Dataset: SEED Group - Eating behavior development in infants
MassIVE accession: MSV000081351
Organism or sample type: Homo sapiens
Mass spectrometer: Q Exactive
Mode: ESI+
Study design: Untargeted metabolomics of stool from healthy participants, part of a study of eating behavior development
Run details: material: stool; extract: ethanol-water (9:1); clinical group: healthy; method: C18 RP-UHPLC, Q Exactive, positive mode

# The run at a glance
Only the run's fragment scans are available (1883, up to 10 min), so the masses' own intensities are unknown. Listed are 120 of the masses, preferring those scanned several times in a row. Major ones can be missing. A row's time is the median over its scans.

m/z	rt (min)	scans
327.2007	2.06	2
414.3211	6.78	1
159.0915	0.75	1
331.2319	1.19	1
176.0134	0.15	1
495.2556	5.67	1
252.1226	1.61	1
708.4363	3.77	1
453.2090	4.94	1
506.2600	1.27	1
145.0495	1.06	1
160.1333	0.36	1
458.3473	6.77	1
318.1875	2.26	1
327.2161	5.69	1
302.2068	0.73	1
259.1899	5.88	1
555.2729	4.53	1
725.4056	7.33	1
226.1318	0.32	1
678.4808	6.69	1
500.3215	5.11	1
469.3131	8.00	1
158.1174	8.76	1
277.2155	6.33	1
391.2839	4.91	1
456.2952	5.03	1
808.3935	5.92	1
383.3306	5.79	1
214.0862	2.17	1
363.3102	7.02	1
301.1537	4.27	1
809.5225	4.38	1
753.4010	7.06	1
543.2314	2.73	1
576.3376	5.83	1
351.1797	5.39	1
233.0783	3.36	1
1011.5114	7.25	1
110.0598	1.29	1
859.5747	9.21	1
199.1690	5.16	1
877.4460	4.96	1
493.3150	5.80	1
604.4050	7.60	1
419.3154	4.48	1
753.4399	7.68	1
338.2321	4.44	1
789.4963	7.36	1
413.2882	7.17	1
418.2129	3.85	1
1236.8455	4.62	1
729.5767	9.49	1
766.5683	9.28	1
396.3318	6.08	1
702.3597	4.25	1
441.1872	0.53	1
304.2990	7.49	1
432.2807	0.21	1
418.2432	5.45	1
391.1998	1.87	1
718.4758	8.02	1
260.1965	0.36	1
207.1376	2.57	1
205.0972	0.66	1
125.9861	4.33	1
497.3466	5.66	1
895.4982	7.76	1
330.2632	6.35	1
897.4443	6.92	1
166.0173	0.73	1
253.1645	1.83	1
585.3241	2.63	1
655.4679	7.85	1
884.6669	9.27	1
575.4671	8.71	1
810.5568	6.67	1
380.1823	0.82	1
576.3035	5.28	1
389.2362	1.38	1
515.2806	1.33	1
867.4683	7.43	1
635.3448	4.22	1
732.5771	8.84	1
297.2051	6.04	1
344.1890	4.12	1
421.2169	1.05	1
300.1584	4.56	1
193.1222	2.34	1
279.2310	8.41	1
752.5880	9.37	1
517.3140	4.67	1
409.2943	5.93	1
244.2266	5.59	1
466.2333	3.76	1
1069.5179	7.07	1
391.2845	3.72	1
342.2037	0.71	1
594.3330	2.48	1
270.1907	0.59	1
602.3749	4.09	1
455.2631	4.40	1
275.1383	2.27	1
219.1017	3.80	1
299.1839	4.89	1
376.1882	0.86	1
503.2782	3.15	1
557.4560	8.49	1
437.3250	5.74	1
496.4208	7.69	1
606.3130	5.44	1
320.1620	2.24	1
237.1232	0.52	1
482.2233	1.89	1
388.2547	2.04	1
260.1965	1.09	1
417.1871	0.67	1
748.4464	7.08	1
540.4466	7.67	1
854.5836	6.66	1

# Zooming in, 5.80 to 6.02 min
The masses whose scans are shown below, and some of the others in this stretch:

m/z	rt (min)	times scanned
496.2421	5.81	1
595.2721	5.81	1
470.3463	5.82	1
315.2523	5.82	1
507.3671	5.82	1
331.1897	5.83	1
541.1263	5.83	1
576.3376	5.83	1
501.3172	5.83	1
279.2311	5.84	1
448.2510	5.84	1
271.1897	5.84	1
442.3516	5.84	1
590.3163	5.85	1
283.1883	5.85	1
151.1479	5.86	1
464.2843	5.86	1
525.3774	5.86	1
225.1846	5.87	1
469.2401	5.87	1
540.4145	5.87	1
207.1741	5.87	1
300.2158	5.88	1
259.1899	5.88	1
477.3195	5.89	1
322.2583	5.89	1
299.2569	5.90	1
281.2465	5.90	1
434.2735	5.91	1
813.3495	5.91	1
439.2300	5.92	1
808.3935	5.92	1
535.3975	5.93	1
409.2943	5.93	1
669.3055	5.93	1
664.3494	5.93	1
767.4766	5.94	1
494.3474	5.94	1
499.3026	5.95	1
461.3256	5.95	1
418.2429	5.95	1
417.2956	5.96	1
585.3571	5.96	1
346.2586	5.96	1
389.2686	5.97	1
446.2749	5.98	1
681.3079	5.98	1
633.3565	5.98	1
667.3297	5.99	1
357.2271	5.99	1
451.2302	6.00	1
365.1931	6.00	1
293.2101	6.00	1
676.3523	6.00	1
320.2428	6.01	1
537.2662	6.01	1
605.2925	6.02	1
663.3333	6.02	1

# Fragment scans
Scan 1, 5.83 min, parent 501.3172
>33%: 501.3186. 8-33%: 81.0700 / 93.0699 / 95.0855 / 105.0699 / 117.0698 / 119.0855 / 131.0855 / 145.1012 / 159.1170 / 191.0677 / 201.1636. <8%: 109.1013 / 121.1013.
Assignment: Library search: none. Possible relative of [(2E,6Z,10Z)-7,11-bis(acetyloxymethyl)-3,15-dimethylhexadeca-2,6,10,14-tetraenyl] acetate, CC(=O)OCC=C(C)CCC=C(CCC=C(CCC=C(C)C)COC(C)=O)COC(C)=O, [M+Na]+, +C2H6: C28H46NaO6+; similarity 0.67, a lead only. Candidate ion formulas, none certain: C28H46NaO6+ 0.47. By mass alone: 159.1170 C12H15+, 145.1012 C11H13+, 131.0855 C10H11+, 119.0855 C9H11+, 117.0698 C9H9+, 109.1013 C8H13+, 105.0699 C8H9+, 95.0855 C7H11+, 93.0699 C7H9+, 81.0700 C6H9+.

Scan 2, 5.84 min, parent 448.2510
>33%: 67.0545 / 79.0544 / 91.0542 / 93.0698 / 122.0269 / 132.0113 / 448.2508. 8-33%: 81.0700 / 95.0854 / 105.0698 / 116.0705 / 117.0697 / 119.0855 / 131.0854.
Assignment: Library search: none. Candidate ion formulas, none certain: C25H38NO4S+ 0.83. If right, neutral C25H37NO4S, [M+H]+. If C25H38NO4S+: peaks explained: 132.0113 C4H6NO2S+, 131.0854 C10H11+, 122.0269 C3H8NO2S+, 119.0855 C9H11+, 117.0697 C9H9+, 116.0705 C5H10NO2+, 105.0698 C8H9+, 95.0854 C7H11+, 93.0698 C7H9+, 91.0542 C7H7+, 81.0700 C6H9+, 79.0544 C6H7+, 67.0545 C5H7+.

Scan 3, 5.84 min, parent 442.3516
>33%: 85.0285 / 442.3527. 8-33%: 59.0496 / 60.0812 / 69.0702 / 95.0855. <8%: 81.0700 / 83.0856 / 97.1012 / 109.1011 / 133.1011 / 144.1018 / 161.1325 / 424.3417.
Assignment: acylcarnitine; CAR 18:1;O; C25H47NO5; [M+H]+. The places of the oxygens and of any double bond are not determined.
Peak formulas, by exact mass:
- 59.0496 C3H7O+
- 60.0812 C3H10N+
- 69.0702 C5H9+
- 81.0700 C6H9+
- 83.0856 C6H11+
- 85.0285 C4H5O2+
- 95.0855 C7H11+
- 97.1012 C7H13+
- 109.1011 C8H13+
- 133.1011 C10H13+
- 144.1018 C7H14NO2+
- 161.1325 C12H17+
- 424.3417 C25H46NO4+ loss of H2O
- 442.3527 C25H48NO5+ (precursor)

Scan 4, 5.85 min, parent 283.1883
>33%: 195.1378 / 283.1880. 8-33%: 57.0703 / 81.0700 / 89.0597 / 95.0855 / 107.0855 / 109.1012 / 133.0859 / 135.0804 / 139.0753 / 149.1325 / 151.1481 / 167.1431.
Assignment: Likely formula C16H26O4 ([M+H]+, ion C16H27O4+). (p = 0.93).
Peak formulas, by exact mass:
- 57.0703 C4H9+
- 81.0700 C6H9+
- 95.0855 C7H11+
- 107.0855 C8H11+
- 109.1012 C8H13+
- 135.0804 C9H11O+
- 139.0753 C8H11O2+
- 149.1325 C11H17+
- 151.1481 C11H19+
- 167.1431 C11H19O+
- 195.1378 C12H19O2+ loss of C4H8O2
- 283.1880 C16H27O4+ (precursor)

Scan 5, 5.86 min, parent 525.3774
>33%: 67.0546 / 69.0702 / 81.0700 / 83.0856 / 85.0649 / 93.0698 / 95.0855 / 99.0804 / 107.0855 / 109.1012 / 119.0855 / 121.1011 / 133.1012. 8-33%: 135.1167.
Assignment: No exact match. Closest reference: 2alpha,3beta,12alpha,21,24(R),25-Hexahydroxylanost-8-ene, CC(C)(O)C(O)CCC(CO)C1CCC2(C)C3=C(CC(O)C12C)C1(C)CC(O)C(O)C(C)(C)C1CC3 ([M+H]+ 509.3837), shifted by +15.9949 (+O). So [M+H]+ of C30H52O7. The scaffold is a hypothesis.
Peak formulas, by exact mass:
- 67.0546 C5H7+
- 69.0702 C5H9+
- 81.0700 C6H9+
- 83.0856 C6H11+
- 85.0649 C5H9O+
- 93.0698 C7H9+
- 95.0855 C7H11+
- 99.0804 C6H11O+
- 107.0855 C8H11+
- 109.1012 C8H13+
- 119.0855 C9H11+
- 133.1012 C10H13+
- 135.1167 C10H15+

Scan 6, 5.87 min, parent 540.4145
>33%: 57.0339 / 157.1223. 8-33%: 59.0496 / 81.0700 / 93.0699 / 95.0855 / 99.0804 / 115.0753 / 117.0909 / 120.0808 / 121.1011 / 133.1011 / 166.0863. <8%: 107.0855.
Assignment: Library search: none. Candidate ion formulas, none certain: C33H54N3O3+ 0.18. By mass alone: 133.1011 C10H13+, 120.0808 C8H10N+, 107.0855 C8H11+, 95.0855 C7H11+, 93.0699 C7H9+, 81.0700 C6H9+, 59.0496 C3H7O+, 57.0339 C3H5O+.

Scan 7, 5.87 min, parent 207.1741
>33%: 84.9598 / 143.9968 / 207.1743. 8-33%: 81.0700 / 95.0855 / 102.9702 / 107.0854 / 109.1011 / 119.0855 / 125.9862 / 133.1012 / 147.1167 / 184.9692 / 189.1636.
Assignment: Ion formula C14H23O+; adduct and structure open.

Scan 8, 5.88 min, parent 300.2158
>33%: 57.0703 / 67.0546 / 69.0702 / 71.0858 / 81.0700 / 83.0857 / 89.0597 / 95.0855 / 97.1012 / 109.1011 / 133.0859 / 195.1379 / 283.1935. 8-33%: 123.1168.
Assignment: Appears at about the same time as scan 4, and the two masses fit one molecule, C16H26O4, as [M+H]+ there and [M+NH4]+ here. The ion is then C16H30NO4+.
Peak formulas, by exact mass:
- 57.0703 C4H9+
- 67.0546 C5H7+
- 69.0702 C5H9+
- 71.0858 C5H11+
- 81.0700 C6H9+
- 83.0857 C6H11+
- 95.0855 C7H11+
- 97.1012 C7H13+
- 109.1011 C8H13+
- 123.1168 C9H15+
- 195.1379 C12H19O2+

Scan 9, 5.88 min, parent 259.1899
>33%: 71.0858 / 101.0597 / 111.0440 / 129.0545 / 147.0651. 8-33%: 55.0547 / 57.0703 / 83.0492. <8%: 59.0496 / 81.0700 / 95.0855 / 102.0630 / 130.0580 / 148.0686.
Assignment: [M+H]+ of C14H26O4; probably Mono(2-ethylhexyl) adipate, CCCCC(CC)COC(=O)CCCCC(=O)O or a near isomer. (p = 0.83).
Peak formulas, by exact mass:
- 55.0547 C4H7+
- 57.0703 C4H9+
- 71.0858 C5H11+
- 83.0492 C5H7O+
- 101.0597 C5H9O2+
- 111.0440 C6H7O2+
- 129.0545 C6H9O3+
- 147.0651 C6H11O4+
Possible structures for C14H26O4 [M+H]+ (probability):
- Mono(2-ethylhexyl) adipate, CCCCC(CC)COC(=O)CCCCC(=O)O: 0.40
- Diisobutyl adipate, CC(C)COC(=O)CCCCC(=O)OCC(C)C: 0.04
- something else: 0.56

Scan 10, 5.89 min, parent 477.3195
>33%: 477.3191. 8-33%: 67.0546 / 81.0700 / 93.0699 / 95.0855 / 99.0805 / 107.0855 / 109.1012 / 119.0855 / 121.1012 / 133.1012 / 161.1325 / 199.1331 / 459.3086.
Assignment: Ion formula C28H45O6+; adduct and structure open. (p = 1.00). Class: Prenol lipids.
Peak formulas, by exact mass:
- 67.0546 C5H7+
- 81.0700 C6H9+
- 93.0699 C7H9+
- 95.0855 C7H11+
- 99.0805 C6H11O+
- 107.0855 C8H11+
- 109.1012 C8H13+
- 119.0855 C9H11+
- 133.1012 C10H13+
- 161.1325 C12H17+
- 199.1331 C11H19O3+
- 459.3086 C28H43O5+ loss of H2O
- 477.3191 C28H45O6+ (precursor)

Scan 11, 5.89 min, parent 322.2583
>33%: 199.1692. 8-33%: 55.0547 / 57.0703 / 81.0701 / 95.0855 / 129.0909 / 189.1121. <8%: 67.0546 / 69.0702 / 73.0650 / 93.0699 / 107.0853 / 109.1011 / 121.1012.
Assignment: Ion formula probably C16H36NO5+. Another ion of the same compound would help confirm this. Some main peaks are unassigned, so the spectrum may be mixed.

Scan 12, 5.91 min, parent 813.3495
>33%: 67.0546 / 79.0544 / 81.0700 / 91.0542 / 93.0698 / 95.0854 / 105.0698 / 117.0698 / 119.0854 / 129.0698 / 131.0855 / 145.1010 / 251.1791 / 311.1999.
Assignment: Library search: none. No confident formula. By mass alone: 145.1010 C11H13+, 131.0855 C10H11+, 129.0698 C10H9+, 119.0854 C9H11+, 117.0698 C9H9+, 105.0698 C8H9+, 95.0854 C7H11+, 93.0698 C7H9+, 91.0542 C7H7+, 81.0700 C6H9+, 79.0544 C6H7+, 67.0546 C5H7+.

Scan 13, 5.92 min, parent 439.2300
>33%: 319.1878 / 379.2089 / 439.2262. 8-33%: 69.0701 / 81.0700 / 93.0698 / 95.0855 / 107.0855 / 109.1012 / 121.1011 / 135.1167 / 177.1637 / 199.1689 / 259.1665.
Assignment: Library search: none. Candidate ion formulas, none certain: C21H36NaO8+ 0.17. Precursor loses C2H4O2 to 379.2089, C6H12O6 to 259.1665. By mass alone: 135.1167 C10H15+, 109.1012 C8H13+, 107.0855 C8H11+, 95.0855 C7H11+, 93.0698 C7H9+, 81.0700 C6H9+, 69.0701 C5H9+.

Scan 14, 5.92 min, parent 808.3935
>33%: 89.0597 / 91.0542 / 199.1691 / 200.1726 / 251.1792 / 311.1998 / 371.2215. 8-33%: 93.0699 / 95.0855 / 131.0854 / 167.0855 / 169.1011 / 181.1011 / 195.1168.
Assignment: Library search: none. No confident formula. By mass alone: 169.1011 C13H13+, 131.0854 C10H11+, 95.0855 C7H11+, 93.0699 C7H9+, 91.0542 C7H7+, 89.0597 C4H9O2+.

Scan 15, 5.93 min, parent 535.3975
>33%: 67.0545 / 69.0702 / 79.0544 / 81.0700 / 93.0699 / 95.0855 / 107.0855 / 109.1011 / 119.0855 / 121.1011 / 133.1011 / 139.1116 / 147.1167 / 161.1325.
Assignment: Likely formula C32H54O6 ([M+H]+, ion C32H55O6+). (p = 0.73).
Peak formulas, by exact mass:
- 67.0545 C5H7+
- 69.0702 C5H9+
- 79.0544 C6H7+
- 81.0700 C6H9+
- 93.0699 C7H9+
- 95.0855 C7H11+
- 107.0855 C8H11+
- 109.1011 C8H13+
- 119.0855 C9H11+
- 133.1011 C10H13+
- 139.1116 C9H15O+
- 147.1167 C11H15+
- 161.1325 C12H17+
Possible structures for C32H54O6 [M+H]+ (probability):
- C=CC=CC(C)C1OC(=O)CCC=CC(C)C(O)CC(O)C=CC(C)C(O)C(C)CC(C)CCC(O)C1C: 0.21
- C=CC=CC(C)C(O)C(C)C1CCC(C)CC(C)C(O)C(C)C=CC(O)CC(O)C(C)C=CCCC(=O)O1: 0.03
- something else: 0.76

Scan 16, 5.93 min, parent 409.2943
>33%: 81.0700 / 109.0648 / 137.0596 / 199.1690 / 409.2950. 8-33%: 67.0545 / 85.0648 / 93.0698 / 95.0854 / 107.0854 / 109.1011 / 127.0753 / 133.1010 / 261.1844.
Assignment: Ion formula C24H41O5+; adduct and structure open. (p = 0.93).
Peak formulas, by exact mass:
- 67.0545 C5H7+
- 81.0700 C6H9+
- 85.0648 C5H9O+
- 93.0698 C7H9+
- 95.0854 C7H11+
- 107.0854 C8H11+
- 109.0648 C7H9O+
- 109.1011 C8H13+
- 127.0753 C7H11O2+
- 133.1010 C10H13+
- 137.0596 C8H9O2+
- 199.1690 C12H23O2+
- 261.1844 C17H25O2+
- 409.2950 C24H41O5+ (precursor)

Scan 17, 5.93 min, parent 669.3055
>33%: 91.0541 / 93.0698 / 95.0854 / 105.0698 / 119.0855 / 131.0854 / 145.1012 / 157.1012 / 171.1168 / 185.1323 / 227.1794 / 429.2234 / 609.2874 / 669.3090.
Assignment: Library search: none. Candidate ion formulas, none certain: C40H45O9+ 0.33. Precursor loses C2H4O2 to 609.2874. By mass alone: 171.1168 C13H15+, 157.1012 C12H13+, 145.1012 C11H13+, 131.0854 C10H11+, 119.0855 C9H11+, 105.0698 C8H9+, 95.0854 C7H11+, 93.0698 C7H9+, 91.0541 C7H7+.

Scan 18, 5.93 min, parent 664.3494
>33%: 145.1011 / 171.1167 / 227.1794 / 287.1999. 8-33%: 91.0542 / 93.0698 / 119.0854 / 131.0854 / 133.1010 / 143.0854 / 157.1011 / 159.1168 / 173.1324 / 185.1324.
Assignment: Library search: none. Candidate ion formulas, none certain: C38H50NO9+ 0.10. By mass alone: 173.1324 C13H17+, 171.1167 C13H15+, 159.1168 C12H15+, 157.1011 C12H13+, 145.1011 C11H13+, 143.0854 C11H11+, 133.1010 C10H13+, 131.0854 C10H11+, 119.0854 C9H11+, 93.0698 C7H9+, 91.0542 C7H7+.

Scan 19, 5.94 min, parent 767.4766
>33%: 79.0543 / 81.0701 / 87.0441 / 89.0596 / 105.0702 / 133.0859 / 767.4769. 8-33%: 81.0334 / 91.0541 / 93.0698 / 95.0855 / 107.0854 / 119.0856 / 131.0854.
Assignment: Likely formula C36H72O15 ([M+Na]+, ion C36H72NaO15+). This scan alone may not settle the call. (p = 0.75).
Peak formulas, by exact mass:
- 79.0543 C6H7+
- 81.0334 C5H5O+
- 81.0701 C6H9+
- 87.0441 C4H7O2+
- 89.0596 C4H9O2+
- 91.0541 C7H7+
- 93.0698 C7H9+
- 95.0855 C7H11+
- 105.0702 C8H9+
- 107.0854 C8H11+
- 119.0856 C9H11+
- 131.0854 C10H11+
- 133.0859 C6H13O3+
- 767.4769 C36H72NaO15+ (precursor)
Possible structures for C36H72O15 [M+Na]+ (probability):
- CCCCCCCCCC(=O)OCCOCCOCCOCCOCCOCCOCCOCCOCCOCCOCCOCCOCCO: 0.38
- something else: 0.62

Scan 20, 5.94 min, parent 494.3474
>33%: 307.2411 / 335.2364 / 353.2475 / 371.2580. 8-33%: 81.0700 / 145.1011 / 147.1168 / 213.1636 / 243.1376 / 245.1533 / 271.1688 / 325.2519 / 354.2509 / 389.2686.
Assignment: Ion formula C28H48NO6+; adduct and structure open. Some main peaks are unassigned, so the spectrum may be mixed.

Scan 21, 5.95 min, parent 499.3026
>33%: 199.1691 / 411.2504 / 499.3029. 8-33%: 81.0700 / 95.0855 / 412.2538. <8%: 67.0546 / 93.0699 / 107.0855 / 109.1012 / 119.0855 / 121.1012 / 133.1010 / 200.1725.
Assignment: Ion formula probably C28H44NaO6+. (p = 0.59).
Peak formulas, by exact mass:
- 67.0546 C5H7+
- 81.0700 C6H9+
- 93.0699 C7H9+
- 95.0855 C7H11+
- 107.0855 C8H11+
- 109.1012 C8H13+
- 119.0855 C9H11+
- 133.1010 C10H13+
- 199.1691 C12H23O2+
- 499.3029 C28H44NaO6+ (precursor)

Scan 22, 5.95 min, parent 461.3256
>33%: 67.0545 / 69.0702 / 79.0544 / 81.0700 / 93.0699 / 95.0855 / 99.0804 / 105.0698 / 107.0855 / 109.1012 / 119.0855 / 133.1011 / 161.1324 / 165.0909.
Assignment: Ion formula probably C28H45O5+. Another ion of the same compound would help confirm this. (p = 0.73).
Peak formulas, by exact mass:
- 67.0545 C5H7+
- 69.0702 C5H9+
- 79.0544 C6H7+
- 81.0700 C6H9+
- 93.0699 C7H9+
- 95.0855 C7H11+
- 99.0804 C6H11O+
- 105.0698 C8H9+
- 107.0855 C8H11+
- 109.1012 C8H13+
- 119.0855 C9H11+
- 133.1011 C10H13+
- 161.1324 C12H17+
- 165.0909 C10H13O2+

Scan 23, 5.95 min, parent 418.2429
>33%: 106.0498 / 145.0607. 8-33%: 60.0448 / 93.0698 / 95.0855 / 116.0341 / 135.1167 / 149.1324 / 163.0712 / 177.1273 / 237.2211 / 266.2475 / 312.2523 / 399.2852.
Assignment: Ion formula C20H36NO8+; adduct and structure open. This scan alone may not settle the call. (p = 0.97).
Peak formulas, by exact mass:
- 93.0698 C7H9+
- 95.0855 C7H11+
- 135.1167 C10H15+
- 149.1324 C11H17+
- 177.1273 C12H17O+
- 237.2211 C16H29O+
- 266.2475 C17H32NO+
- 312.2523 C18H34NO3+

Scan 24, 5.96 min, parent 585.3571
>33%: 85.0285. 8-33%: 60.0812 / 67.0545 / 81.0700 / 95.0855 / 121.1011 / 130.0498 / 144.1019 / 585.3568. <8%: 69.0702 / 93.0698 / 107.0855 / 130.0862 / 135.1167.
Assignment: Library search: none. No confident formula. By mass alone: 135.1167 C10H15+, 130.0498 C5H8NO3+, 107.0855 C8H11+, 95.0855 C7H11+, 93.0698 C7H9+, 85.0285 C4H5O2+, 81.0700 C6H9+, 69.0702 C5H9+, 67.0545 C5H7+, 60.0812 C3H10N+.

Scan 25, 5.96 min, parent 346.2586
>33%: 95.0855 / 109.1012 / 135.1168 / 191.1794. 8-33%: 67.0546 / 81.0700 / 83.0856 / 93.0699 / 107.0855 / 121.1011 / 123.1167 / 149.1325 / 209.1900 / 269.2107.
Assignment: Likely formula C18H32O5 ([M+NH4]+, ion C18H36NO5+). (p = 0.96).
Peak formulas, by exact mass:
- 67.0546 C5H7+
- 81.0700 C6H9+
- 83.0856 C6H11+
- 93.0699 C7H9+
- 95.0855 C7H11+
- 107.0855 C8H11+
- 109.1012 C8H13+
- 123.1167 C9H15+
- 135.1168 C10H15+
- 149.1325 C11H17+
- 209.1900 C14H25O+
- 269.2107 C16H29O3+ loss of C2H7NO2

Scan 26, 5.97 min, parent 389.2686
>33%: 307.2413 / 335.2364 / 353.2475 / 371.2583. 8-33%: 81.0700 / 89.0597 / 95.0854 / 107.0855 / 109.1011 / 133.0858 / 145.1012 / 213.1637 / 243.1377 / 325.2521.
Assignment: [M+H-H2O]+ of C24H38O5; best candidate, uncertain: 3-alpha-7-beta-12-keto, CC(CCC(=O)O)C1CCC2C3C(O)CC4CC(O)CCC4(C)C3CC(=O)C12C. (p = 0.69).
Peak formulas, by exact mass:
- 81.0700 C6H9+
- 95.0854 C7H11+
- 107.0855 C8H11+
- 109.1011 C8H13+
- 145.1012 C11H13+
- 213.1637 C16H21+
- 243.1377 C16H19O2+
- 307.2413 C23H31+
- 325.2521 C23H33O+ loss of CH2O2 + H2O
- 335.2364 C24H31O+ loss of 3 H2O
- 353.2475 C24H33O2+ loss of 2 H2O
- 371.2583 C24H35O3+ loss of H2O
Possible structures (probability):
- 3-alpha-7-beta-12-keto, CC(CCC(=O)O)C1CCC2C3C(O)CC4CC(O)CCC4(C)C3CC(=O)C12C as [M+H-H2O]+: 0.69
- 3alpha-Hydroxy-12-oxo-5beta-chol-8(14)-en-24-oic Acid, CC(CCC(=O)O)C1CCC2=C3CCC4CC(O)CCC4(C)C3CC(=O)C21C as [M+H]+: 0.09
- something else: 0.22

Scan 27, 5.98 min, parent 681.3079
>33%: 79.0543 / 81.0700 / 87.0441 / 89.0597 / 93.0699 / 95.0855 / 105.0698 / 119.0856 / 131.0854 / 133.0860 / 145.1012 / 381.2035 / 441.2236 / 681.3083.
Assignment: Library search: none. Candidate ion formulas, none certain: C29H49N2O16+ 0.11. By mass alone: 145.1012 C11H13+, 131.0854 C10H11+, 119.0856 C9H11+, 105.0698 C8H9+, 95.0855 C7H11+, 93.0699 C7H9+, 89.0597 C4H9O2+, 87.0441 C4H7O2+, 81.0700 C6H9+, 79.0543 C6H7+.

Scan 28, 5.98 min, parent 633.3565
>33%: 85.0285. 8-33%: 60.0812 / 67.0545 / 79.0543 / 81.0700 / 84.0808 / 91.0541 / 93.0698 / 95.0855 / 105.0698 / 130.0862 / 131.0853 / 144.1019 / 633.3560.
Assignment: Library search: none. Candidate ion formulas, none certain: C34H53N2O7S+ 0.10. By mass alone: 131.0853 C10H11+, 105.0698 C8H9+, 95.0855 C7H11+, 93.0698 C7H9+, 91.0541 C7H7+, 85.0285 C4H5O2+, 84.0808 C5H10N+, 81.0700 C6H9+, 79.0543 C6H7+, 67.0545 C5H7+, 60.0812 C3H10N+.

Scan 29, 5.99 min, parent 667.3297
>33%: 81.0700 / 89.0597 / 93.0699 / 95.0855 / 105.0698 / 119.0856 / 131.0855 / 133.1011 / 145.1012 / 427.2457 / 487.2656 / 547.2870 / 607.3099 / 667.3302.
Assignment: Likely formula C32H52O13 ([M+Na]+, ion C32H52NaO13+). Another ion of the same compound would help confirm this. (p = 0.80).
Peak formulas, by exact mass:
- 81.0700 C6H9+
- 89.0597 C4H9O2+
- 93.0699 C7H9+
- 95.0855 C7H11+
- 105.0698 C8H9+
- 119.0856 C9H11+
- 131.0855 C10H11+
- 133.1011 C10H13+
- 145.1012 C11H13+
- 427.2457 C24H36NaO5+
- 487.2656 C26H40NaO7+
- 607.3099 C30H48NaO11+ loss of C2H4O2
- 667.3302 C32H52NaO13+ (precursor)

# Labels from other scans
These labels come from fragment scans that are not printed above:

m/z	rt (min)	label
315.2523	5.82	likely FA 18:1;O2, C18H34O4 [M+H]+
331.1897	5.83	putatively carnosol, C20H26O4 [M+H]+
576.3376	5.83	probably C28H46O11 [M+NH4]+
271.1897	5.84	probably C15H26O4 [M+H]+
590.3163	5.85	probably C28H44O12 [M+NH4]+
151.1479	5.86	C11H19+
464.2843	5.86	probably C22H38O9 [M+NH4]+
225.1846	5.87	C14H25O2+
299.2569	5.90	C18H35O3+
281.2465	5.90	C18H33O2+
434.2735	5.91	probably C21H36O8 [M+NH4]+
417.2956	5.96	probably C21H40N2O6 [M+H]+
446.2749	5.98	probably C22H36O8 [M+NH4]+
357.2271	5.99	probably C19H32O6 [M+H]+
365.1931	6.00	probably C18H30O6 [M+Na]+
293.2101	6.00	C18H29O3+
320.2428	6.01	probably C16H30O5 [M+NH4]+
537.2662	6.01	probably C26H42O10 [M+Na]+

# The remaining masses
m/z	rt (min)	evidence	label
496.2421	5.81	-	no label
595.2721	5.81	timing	probably [M+Na]+ of the molecule that gives 590.3163 (C28H44O12)
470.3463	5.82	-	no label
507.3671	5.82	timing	probably [M+H-H2O]+ of the molecule that gives 525.3774 (C30H52O7)
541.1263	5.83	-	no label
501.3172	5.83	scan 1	no label
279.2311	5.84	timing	probably [M+H-2H2O]+ of the molecule that gives 315.2523 (likely FA 18:1;O2)
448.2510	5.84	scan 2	no label
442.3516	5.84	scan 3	CAR 18:1;O, C25H47NO5 [M+H]+
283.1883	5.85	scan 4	probably C16H26O4 [M+H]+
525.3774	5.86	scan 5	probably C30H52O7 [M+H]+
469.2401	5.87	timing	probably [M+Na]+ of the molecule that gives 464.2843 (C22H38O9)
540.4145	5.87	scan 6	no label
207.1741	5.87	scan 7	probably C14H23O+
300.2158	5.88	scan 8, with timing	probably [M+NH4]+ of the molecule that gives 283.1883 (C16H26O4)
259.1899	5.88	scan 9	likely Mono(2-ethylhexyl) adipate or an isomer, C14H26O4 [M+H]+, usually a lab contaminant
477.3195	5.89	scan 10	C28H45O6+
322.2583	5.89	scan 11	tentatively C16H36NO5+ (the spectrum may be mixed)
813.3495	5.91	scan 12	no label
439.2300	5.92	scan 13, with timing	probably [M+Na]+ of the molecule that gives 434.2735 (C21H36O8)
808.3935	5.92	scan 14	no label
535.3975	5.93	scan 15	probably C32H54O6 [M+H]+
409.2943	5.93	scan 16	C24H41O5+
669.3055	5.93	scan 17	no label
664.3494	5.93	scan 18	no label
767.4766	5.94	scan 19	probably C36H72O15 [M+Na]+
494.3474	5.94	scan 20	probably C28H48NO6+ (the spectrum may be mixed)
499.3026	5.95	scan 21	tentatively C28H44NaO6+
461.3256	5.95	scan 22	tentatively C28H45O5+
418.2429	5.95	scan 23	probably C20H36NO8+
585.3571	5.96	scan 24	no label
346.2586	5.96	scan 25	probably C18H32O5 [M+NH4]+
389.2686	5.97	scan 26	tentatively 3-alpha-7-beta-12-keto, C24H38O5 [M+H-H2O]+
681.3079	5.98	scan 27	no label
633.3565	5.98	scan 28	no label
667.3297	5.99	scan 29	probably C32H52O13 [M+Na]+
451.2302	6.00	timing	probably [M+Na]+ of the molecule that gives 446.2749 (C22H36O8)
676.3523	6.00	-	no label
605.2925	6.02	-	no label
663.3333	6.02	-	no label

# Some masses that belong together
- At 5.82 min, 2 masses probably come from one molecule, likely FA 18:1;O2 (C18H34O4): 315.2523 [M+H]+ and 279.2311 [M+H-2H2O]+.
- At 5.85 min, 2 masses probably come from one molecule, C28H44O12: 590.3163 [M+NH4]+ and 595.2721 [M+Na]+.
- At 5.85 min, 2 masses probably come from one molecule, C16H26O4: 283.1883 [M+H]+ and 300.2158 [M+NH4]+.
- At 5.86 min, 2 masses probably come from one molecule, C22H38O9: 464.2843 [M+NH4]+ and 469.2401 [M+Na]+.
- At 5.86 min, 2 masses probably come from one molecule, C30H52O7: 525.3774 [M+H]+ and 507.3671 [M+H-H2O]+.
- At 5.91 min, 2 masses probably come from one molecule, C21H36O8: 434.2735 [M+NH4]+ and 439.2300 [M+Na]+.
- At 5.98 min, 2 masses probably come from one molecule, C22H36O8: 446.2749 [M+NH4]+ and 451.2302 [M+Na]+.